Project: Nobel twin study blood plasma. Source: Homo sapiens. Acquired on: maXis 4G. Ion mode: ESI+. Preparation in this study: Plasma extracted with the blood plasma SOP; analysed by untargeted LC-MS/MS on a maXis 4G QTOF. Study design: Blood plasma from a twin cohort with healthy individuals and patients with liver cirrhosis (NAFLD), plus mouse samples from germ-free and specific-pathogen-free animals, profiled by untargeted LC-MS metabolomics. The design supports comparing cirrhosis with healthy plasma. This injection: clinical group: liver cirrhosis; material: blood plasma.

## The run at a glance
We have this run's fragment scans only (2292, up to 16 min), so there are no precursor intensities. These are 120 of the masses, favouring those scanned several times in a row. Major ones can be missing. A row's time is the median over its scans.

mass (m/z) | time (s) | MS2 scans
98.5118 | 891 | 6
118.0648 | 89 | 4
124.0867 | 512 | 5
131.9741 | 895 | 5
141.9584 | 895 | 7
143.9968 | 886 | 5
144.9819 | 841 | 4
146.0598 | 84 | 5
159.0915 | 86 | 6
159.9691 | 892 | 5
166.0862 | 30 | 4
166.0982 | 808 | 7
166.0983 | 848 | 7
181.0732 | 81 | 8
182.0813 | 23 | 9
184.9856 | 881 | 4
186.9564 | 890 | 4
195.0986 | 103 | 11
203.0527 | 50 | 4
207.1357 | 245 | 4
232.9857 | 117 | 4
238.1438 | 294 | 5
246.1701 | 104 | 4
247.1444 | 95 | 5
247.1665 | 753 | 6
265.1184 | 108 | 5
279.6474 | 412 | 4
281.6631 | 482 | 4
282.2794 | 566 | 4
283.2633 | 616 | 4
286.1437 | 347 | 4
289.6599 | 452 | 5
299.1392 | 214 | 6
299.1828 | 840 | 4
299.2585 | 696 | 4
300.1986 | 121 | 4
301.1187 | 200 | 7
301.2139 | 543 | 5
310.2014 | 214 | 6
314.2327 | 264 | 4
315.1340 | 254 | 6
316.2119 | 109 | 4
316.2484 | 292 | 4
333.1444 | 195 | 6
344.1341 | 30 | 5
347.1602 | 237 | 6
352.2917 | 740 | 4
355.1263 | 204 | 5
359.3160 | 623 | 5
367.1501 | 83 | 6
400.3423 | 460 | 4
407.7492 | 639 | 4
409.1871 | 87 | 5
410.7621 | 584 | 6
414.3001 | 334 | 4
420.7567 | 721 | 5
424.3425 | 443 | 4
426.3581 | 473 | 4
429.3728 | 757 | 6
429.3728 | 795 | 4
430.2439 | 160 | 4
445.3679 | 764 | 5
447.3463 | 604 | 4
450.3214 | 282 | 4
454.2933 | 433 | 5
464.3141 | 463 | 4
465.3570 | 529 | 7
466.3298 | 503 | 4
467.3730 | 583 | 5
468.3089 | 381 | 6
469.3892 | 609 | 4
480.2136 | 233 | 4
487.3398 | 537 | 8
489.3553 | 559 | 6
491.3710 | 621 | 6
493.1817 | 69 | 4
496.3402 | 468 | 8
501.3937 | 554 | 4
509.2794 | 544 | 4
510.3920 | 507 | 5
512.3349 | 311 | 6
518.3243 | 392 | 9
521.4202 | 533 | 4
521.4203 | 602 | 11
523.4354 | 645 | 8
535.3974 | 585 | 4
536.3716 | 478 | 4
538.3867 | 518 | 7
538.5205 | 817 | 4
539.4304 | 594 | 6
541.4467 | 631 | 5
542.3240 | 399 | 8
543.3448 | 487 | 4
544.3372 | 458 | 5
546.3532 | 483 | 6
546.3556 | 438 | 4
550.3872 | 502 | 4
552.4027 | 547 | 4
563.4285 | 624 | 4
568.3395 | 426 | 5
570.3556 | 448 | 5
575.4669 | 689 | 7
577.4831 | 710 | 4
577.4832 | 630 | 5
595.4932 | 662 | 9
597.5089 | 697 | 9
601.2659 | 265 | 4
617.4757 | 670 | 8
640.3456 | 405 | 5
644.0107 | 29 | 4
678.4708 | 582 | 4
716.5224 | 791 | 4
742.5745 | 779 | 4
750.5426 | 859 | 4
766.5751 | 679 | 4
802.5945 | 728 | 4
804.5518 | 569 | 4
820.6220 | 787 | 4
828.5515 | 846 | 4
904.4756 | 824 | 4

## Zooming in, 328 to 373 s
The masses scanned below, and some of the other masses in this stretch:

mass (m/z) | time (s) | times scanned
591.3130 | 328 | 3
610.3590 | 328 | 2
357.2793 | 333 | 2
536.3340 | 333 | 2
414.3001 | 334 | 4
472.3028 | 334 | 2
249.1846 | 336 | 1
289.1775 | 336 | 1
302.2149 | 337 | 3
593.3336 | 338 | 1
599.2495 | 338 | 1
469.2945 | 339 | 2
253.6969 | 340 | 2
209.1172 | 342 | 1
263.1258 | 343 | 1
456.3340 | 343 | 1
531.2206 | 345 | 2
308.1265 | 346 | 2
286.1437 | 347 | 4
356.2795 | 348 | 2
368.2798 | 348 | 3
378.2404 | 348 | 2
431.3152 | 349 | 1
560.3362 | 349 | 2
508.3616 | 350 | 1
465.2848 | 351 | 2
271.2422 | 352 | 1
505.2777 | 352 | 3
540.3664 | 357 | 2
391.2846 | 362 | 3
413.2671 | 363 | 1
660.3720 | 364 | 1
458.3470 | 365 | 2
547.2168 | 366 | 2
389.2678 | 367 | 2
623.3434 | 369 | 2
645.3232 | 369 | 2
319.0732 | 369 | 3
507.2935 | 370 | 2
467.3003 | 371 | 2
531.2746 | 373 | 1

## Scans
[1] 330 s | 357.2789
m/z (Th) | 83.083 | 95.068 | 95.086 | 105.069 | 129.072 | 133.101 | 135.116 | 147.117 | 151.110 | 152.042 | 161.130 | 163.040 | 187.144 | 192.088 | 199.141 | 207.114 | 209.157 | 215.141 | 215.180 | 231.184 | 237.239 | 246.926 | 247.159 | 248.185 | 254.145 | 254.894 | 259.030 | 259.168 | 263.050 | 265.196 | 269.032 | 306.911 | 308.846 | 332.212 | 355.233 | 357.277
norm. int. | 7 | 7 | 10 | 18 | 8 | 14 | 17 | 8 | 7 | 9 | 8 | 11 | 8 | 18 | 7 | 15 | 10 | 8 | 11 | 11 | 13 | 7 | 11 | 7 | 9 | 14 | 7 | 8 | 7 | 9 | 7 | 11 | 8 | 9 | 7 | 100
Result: Best ion formula, uncertain: C24H37O2+.

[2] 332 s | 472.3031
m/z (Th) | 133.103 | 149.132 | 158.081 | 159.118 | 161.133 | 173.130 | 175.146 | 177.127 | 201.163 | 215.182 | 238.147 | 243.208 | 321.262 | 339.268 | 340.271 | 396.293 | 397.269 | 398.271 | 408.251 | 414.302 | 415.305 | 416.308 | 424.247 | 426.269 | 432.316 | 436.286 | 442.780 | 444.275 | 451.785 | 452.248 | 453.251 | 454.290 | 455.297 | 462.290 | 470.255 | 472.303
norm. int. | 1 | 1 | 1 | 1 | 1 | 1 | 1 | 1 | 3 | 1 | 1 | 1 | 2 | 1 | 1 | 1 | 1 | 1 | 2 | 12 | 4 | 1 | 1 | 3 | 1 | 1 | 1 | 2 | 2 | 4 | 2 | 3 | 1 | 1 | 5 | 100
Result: The ion is C26H43NNaO5+.

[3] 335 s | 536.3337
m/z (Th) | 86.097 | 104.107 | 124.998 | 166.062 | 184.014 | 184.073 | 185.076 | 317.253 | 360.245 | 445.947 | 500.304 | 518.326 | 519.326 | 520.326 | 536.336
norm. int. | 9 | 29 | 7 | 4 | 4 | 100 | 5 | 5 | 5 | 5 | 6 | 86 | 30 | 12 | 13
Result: Likely formula C26H50NO8P ([M+H]+, ion C26H51NO8P+). A better scan would help confirm this.
Assigned peaks:
  104.107 C5H14NO+
  166.062 C5H13NO3P+
  184.073 C5H15NO4P+
  536.336 C26H51NO8P+ (precursor)

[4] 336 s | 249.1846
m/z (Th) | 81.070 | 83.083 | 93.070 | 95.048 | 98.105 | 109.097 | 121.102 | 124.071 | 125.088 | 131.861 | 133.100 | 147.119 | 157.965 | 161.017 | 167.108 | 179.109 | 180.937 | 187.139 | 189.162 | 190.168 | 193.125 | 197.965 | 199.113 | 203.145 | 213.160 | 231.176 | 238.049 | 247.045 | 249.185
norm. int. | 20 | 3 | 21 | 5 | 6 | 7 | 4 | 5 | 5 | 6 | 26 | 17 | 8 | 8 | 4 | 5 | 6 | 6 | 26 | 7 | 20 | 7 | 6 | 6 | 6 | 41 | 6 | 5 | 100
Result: The ion is C16H25O2+.

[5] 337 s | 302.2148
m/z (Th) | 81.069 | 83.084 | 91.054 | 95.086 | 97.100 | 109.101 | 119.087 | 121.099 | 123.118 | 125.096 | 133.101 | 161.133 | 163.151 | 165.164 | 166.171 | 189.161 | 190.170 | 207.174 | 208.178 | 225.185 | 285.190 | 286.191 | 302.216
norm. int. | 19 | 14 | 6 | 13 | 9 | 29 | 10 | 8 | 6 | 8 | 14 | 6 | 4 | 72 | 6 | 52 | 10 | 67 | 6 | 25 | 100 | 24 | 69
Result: Best ion formula, uncertain: C16H32NO2S+. A better scan would help confirm this.
Assigned peaks:
  91.054 C7H7+
  95.086 C7H11+
  109.101 C8H13+
  123.118 C9H15+
  125.096 C8H13O+
  133.101 C10H13+
  161.133 C12H17+
  165.164 C12H21+
  207.174 C14H23O+
  225.185 C14H25O2+
  302.216 C16H32NO2S+ (precursor)

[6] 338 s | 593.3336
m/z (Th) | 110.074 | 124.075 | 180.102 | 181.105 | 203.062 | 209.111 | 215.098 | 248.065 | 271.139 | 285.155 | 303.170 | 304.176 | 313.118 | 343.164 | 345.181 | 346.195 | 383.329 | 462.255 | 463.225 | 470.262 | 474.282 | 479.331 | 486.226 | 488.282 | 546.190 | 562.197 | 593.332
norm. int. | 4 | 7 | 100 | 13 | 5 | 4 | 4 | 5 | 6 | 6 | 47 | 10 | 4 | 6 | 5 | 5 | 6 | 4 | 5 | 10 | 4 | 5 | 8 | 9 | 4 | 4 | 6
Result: Tentatively Urobilinogen, CCC1=C(C)C(Cc2[nH]c(Cc3[nH]c(CC4NC(=O)C(C)=C4CC)c(C)c3CCC(=O)O)c(CCC(=O)O)c2C)NC1=O (C33H44N4O6, [M+H]+). Class: Tetrapyrroles and derivatives.
Chance of each structure for C33H44N4O6 [M+H]+:
  Urobilinogen, CCC1=C(C)C(Cc2[nH]c(Cc3[nH]c(CC4NC(=O)C(C)=C4CC)c(C)c3CCC(=O)O)c(CCC(=O)O)c2C)NC1=O, p=57%
  CCC1=C(C)C(Cc2[nH]c(Cc3[nH]c(CC4NC(=O)C(CC)=C4C)c(C)c3CCC(=O)O)c(CCC(=O)O)c2C)NC1=O, p=5%
  none of these, p=38%
Assigned peaks:
  124.075 C7H10NO+
  180.102 C10H14NO2+
  215.098 C4H15N4O6+
  271.139 C11H19N4O4+
  285.155 C12H21N4O4+
  303.170 C17H23N2O3+
  313.118 C17H17N2O4+
  343.164 C19H23N2O4+
  345.181 C19H25N2O4+
  462.255 C31H32N3O+
  486.226 C30H32NO5+
  593.332 C33H45N4O6+ (precursor)

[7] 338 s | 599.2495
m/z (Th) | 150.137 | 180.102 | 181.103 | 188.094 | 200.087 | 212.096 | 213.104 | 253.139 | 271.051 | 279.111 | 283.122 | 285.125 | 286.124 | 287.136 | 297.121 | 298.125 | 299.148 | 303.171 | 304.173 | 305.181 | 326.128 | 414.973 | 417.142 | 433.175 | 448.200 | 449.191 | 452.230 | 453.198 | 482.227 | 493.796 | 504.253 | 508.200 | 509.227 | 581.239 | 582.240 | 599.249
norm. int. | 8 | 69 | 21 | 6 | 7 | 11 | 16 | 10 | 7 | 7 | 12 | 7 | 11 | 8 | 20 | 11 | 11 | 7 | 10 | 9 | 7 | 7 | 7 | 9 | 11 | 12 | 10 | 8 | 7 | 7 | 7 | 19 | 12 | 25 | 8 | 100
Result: Best ion formula, uncertain: C33H35N4O7+. A better scan would help confirm this.
Assigned peaks:
  180.102 C10H14NO2+
  200.087 C4H14N3O6+
  253.139 C9H21N2O6+
  283.122 C20H15N2+
  285.125 C19H15N3+•
  287.136 C13H21NO6+•
  297.121 C14H19NO6+•
  299.148 C15H23O6+
  303.171 C17H23N2O3+
  326.128 C21H16N3O+
  433.175 C25H25N2O5+
  448.200 C29H26N3O2+
  504.253 C32H32N4O2+•
  508.200 C31H28N2O5+•
  581.239 C33H33N4O6+
  599.249 C33H35N4O7+ (precursor)

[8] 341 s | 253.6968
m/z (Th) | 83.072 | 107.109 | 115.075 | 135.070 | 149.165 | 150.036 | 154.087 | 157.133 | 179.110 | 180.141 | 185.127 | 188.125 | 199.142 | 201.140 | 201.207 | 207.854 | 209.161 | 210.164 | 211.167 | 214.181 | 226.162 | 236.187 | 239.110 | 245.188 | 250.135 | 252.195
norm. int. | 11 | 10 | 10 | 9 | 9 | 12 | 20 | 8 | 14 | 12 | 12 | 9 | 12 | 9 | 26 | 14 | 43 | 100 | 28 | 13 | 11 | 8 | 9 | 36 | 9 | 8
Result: Unknown.

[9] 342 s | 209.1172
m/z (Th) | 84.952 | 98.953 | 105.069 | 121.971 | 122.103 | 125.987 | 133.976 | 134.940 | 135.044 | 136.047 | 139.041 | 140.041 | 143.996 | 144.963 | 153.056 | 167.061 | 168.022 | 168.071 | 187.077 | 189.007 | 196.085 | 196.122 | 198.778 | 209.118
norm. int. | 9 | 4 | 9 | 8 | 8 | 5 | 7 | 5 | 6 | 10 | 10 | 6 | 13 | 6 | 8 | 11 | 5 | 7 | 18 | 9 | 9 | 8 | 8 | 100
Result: Likely formula C12H16O3 ([M+H]+, ion C12H17O3+).

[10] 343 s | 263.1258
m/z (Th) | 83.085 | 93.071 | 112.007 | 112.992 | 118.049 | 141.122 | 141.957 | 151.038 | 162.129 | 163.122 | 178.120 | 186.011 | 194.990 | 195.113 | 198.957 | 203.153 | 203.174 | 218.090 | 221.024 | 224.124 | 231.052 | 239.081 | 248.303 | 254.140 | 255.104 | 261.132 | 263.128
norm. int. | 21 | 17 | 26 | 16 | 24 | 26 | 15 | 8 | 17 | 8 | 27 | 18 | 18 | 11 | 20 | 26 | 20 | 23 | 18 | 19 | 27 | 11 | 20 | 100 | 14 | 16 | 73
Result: Low-mass fragments fit 83.085 C6H11+.

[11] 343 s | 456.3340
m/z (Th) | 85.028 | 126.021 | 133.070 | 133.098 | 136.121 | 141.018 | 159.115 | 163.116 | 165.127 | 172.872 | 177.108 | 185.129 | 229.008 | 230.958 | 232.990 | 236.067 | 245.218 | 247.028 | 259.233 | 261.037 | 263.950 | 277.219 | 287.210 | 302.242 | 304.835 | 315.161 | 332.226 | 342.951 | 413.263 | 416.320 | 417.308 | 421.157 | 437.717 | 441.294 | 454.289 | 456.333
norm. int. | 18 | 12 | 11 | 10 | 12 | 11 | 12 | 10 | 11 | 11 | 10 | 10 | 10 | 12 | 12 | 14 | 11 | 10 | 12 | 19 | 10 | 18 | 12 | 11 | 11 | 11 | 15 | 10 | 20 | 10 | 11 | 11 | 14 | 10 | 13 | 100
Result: Best ion formula, uncertain: C25H46NO6+. A better scan would help confirm this.

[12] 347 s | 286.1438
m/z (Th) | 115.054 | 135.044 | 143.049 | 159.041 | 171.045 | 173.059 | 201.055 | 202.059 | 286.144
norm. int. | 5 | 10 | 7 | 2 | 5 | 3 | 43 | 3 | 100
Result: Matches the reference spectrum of Piperine. Formula C17H19NO3, ion [M+H]+, structure O=C(C=CC=Cc1ccc2c(c1)OCO2)N1CCCCC1. Class: Alkaloids and derivatives.
Assigned peaks:
  115.054 C9H7+
  135.044 C8H7O2+
  143.049 C10H7O+
  173.059 C11H9O2+
  201.055 C12H9O3+
  286.144 C17H20NO3+ (precursor)

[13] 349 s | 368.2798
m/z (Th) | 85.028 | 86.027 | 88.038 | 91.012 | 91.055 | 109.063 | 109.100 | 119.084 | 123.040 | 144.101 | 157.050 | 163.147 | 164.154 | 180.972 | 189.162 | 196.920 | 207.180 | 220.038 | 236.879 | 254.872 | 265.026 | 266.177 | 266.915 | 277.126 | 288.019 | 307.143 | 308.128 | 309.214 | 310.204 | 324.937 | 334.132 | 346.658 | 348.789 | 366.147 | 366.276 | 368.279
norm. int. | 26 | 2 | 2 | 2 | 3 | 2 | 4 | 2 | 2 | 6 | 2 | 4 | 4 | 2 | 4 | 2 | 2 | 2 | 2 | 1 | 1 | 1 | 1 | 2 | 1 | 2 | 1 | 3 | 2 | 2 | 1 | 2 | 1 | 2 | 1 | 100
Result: The ion is C21H38NO4+. Class: Fatty Acyls.
Assigned peaks:
  85.028 C4H5O2+
  144.101 C7H14NO2+
  157.050 C7H9O4+
  163.147 C12H19+
  368.279 C21H38NO4+ (precursor)

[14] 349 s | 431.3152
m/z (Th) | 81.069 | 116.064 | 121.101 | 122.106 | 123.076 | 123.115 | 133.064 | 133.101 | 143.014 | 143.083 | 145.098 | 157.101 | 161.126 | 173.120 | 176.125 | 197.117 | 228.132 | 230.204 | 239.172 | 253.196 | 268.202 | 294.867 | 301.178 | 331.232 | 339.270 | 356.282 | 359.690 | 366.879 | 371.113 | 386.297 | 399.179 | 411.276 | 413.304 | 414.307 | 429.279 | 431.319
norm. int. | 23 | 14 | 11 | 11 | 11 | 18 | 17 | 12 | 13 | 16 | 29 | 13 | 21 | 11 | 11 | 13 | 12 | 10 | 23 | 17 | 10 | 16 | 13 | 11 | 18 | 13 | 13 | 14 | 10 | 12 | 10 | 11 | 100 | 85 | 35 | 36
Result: The ion is C27H43O4+. Some main peaks are unassigned, so the spectrum may be mixed.

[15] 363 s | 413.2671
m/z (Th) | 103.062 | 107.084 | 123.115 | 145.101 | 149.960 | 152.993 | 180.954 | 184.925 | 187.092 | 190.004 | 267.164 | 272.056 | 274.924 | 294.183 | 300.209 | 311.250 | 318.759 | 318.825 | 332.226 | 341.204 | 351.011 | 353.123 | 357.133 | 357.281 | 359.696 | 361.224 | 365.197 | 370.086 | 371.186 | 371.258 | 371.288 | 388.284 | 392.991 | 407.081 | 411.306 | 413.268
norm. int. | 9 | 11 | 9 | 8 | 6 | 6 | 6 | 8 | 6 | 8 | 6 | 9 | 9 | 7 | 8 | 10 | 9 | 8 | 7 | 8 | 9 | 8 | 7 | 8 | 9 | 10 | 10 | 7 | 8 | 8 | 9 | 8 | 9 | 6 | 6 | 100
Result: The ion is C24H38NaO4+. This ion alone may not settle the call.

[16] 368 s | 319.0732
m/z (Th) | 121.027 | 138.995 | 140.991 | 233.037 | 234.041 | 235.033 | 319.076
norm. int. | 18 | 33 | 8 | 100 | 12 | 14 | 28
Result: [M+H]+, C17H15ClO4, O(c1ccc(C(=O)c2ccc(Cl)cc2)cc1)C(C)(C)C(=O)O, Fenofibric acid [level 2]. Compound class: Benzene and substituted derivatives.
Assigned peaks:
  138.995 C7H4ClO+
  319.076 C17H16ClO4+ (precursor)

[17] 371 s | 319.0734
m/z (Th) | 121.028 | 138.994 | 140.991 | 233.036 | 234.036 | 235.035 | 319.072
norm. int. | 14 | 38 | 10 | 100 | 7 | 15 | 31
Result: Neutral formula C17H15ClO4 ([M+H]+); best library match Fenofibric acid, SMILES CC(C)(Oc1ccc(C(=O)c2ccc(Cl)cc2)cc1)C(=O)O. (Benzenoids > Benzene and substituted derivatives).
Assigned peaks:
  121.028 C7H5O2+
  138.994 C7H4ClO+
  233.036 C13H10ClO2+
  319.072 C17H16ClO4+ (precursor)

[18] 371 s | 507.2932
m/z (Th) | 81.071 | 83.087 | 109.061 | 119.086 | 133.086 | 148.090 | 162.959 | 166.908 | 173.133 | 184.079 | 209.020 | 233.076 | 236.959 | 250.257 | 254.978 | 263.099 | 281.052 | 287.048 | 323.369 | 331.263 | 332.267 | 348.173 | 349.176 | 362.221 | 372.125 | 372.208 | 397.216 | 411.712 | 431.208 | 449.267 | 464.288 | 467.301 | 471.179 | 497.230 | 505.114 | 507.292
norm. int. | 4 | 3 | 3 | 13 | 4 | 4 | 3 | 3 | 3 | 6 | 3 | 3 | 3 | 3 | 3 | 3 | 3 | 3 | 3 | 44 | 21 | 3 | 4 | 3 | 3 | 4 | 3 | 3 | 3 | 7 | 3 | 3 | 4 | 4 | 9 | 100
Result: Best ion formula, uncertain: C26H44NaO8+.
Assigned peaks:
  109.061 C5H10NaO+
  119.086 C9H11+
  133.086 C6H13O3+
  331.263 C22H35O2+
  467.301 C26H43O7+
  507.292 C26H44NaO8+ (precursor)

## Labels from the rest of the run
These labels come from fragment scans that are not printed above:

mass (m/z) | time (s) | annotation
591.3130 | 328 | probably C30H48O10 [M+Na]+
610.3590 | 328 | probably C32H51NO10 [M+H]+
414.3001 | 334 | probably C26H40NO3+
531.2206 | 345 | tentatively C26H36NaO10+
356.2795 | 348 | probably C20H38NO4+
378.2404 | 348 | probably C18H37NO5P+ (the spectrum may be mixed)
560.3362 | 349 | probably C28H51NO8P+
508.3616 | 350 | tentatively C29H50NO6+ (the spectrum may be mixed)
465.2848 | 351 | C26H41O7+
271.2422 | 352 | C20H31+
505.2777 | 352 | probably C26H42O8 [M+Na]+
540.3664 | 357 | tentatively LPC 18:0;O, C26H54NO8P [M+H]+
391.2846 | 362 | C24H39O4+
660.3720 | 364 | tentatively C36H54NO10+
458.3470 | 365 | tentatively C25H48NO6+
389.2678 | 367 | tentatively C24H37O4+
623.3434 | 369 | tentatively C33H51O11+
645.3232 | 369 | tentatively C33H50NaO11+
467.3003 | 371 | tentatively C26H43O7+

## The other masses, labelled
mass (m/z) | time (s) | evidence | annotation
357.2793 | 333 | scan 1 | tentatively C24H37O2+
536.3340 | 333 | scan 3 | probably C26H50NO8P [M+H]+
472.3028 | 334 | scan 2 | probably C26H43NNaO5+
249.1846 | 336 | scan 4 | probably C16H25O2+
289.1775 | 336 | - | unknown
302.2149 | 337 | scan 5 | tentatively C16H32NO2S+
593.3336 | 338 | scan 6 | tentatively Urobilinogen, C33H44N4O6 [M+H]+
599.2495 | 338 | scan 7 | tentatively C33H35N4O7+
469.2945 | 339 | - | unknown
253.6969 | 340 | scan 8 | unknown
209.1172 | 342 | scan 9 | probably C12H16O3 [M+H]+
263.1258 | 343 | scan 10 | unknown
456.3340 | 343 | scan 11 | tentatively C25H46NO6+
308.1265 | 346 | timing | probably [M+Na]+ of the molecule that gives 286.1437 (putatively Piperine)
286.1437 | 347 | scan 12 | putatively Piperine, C17H19NO3 [M+H]+
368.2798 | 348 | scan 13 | C21H38NO4+
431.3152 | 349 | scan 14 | probably C27H43O4+ (the spectrum may be mixed)
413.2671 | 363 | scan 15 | probably C24H38NaO4+
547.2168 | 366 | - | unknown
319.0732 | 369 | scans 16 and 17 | putatively Fenofibric acid, C17H15ClO4 [M+H]+
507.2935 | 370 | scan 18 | tentatively C26H44NaO8+
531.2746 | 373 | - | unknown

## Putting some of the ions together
- At 347 s, 2 masses probably come from one molecule, putatively Piperine (C17H19NO3): 286.1437 [M+H]+ and 308.1265 [M+Na]+.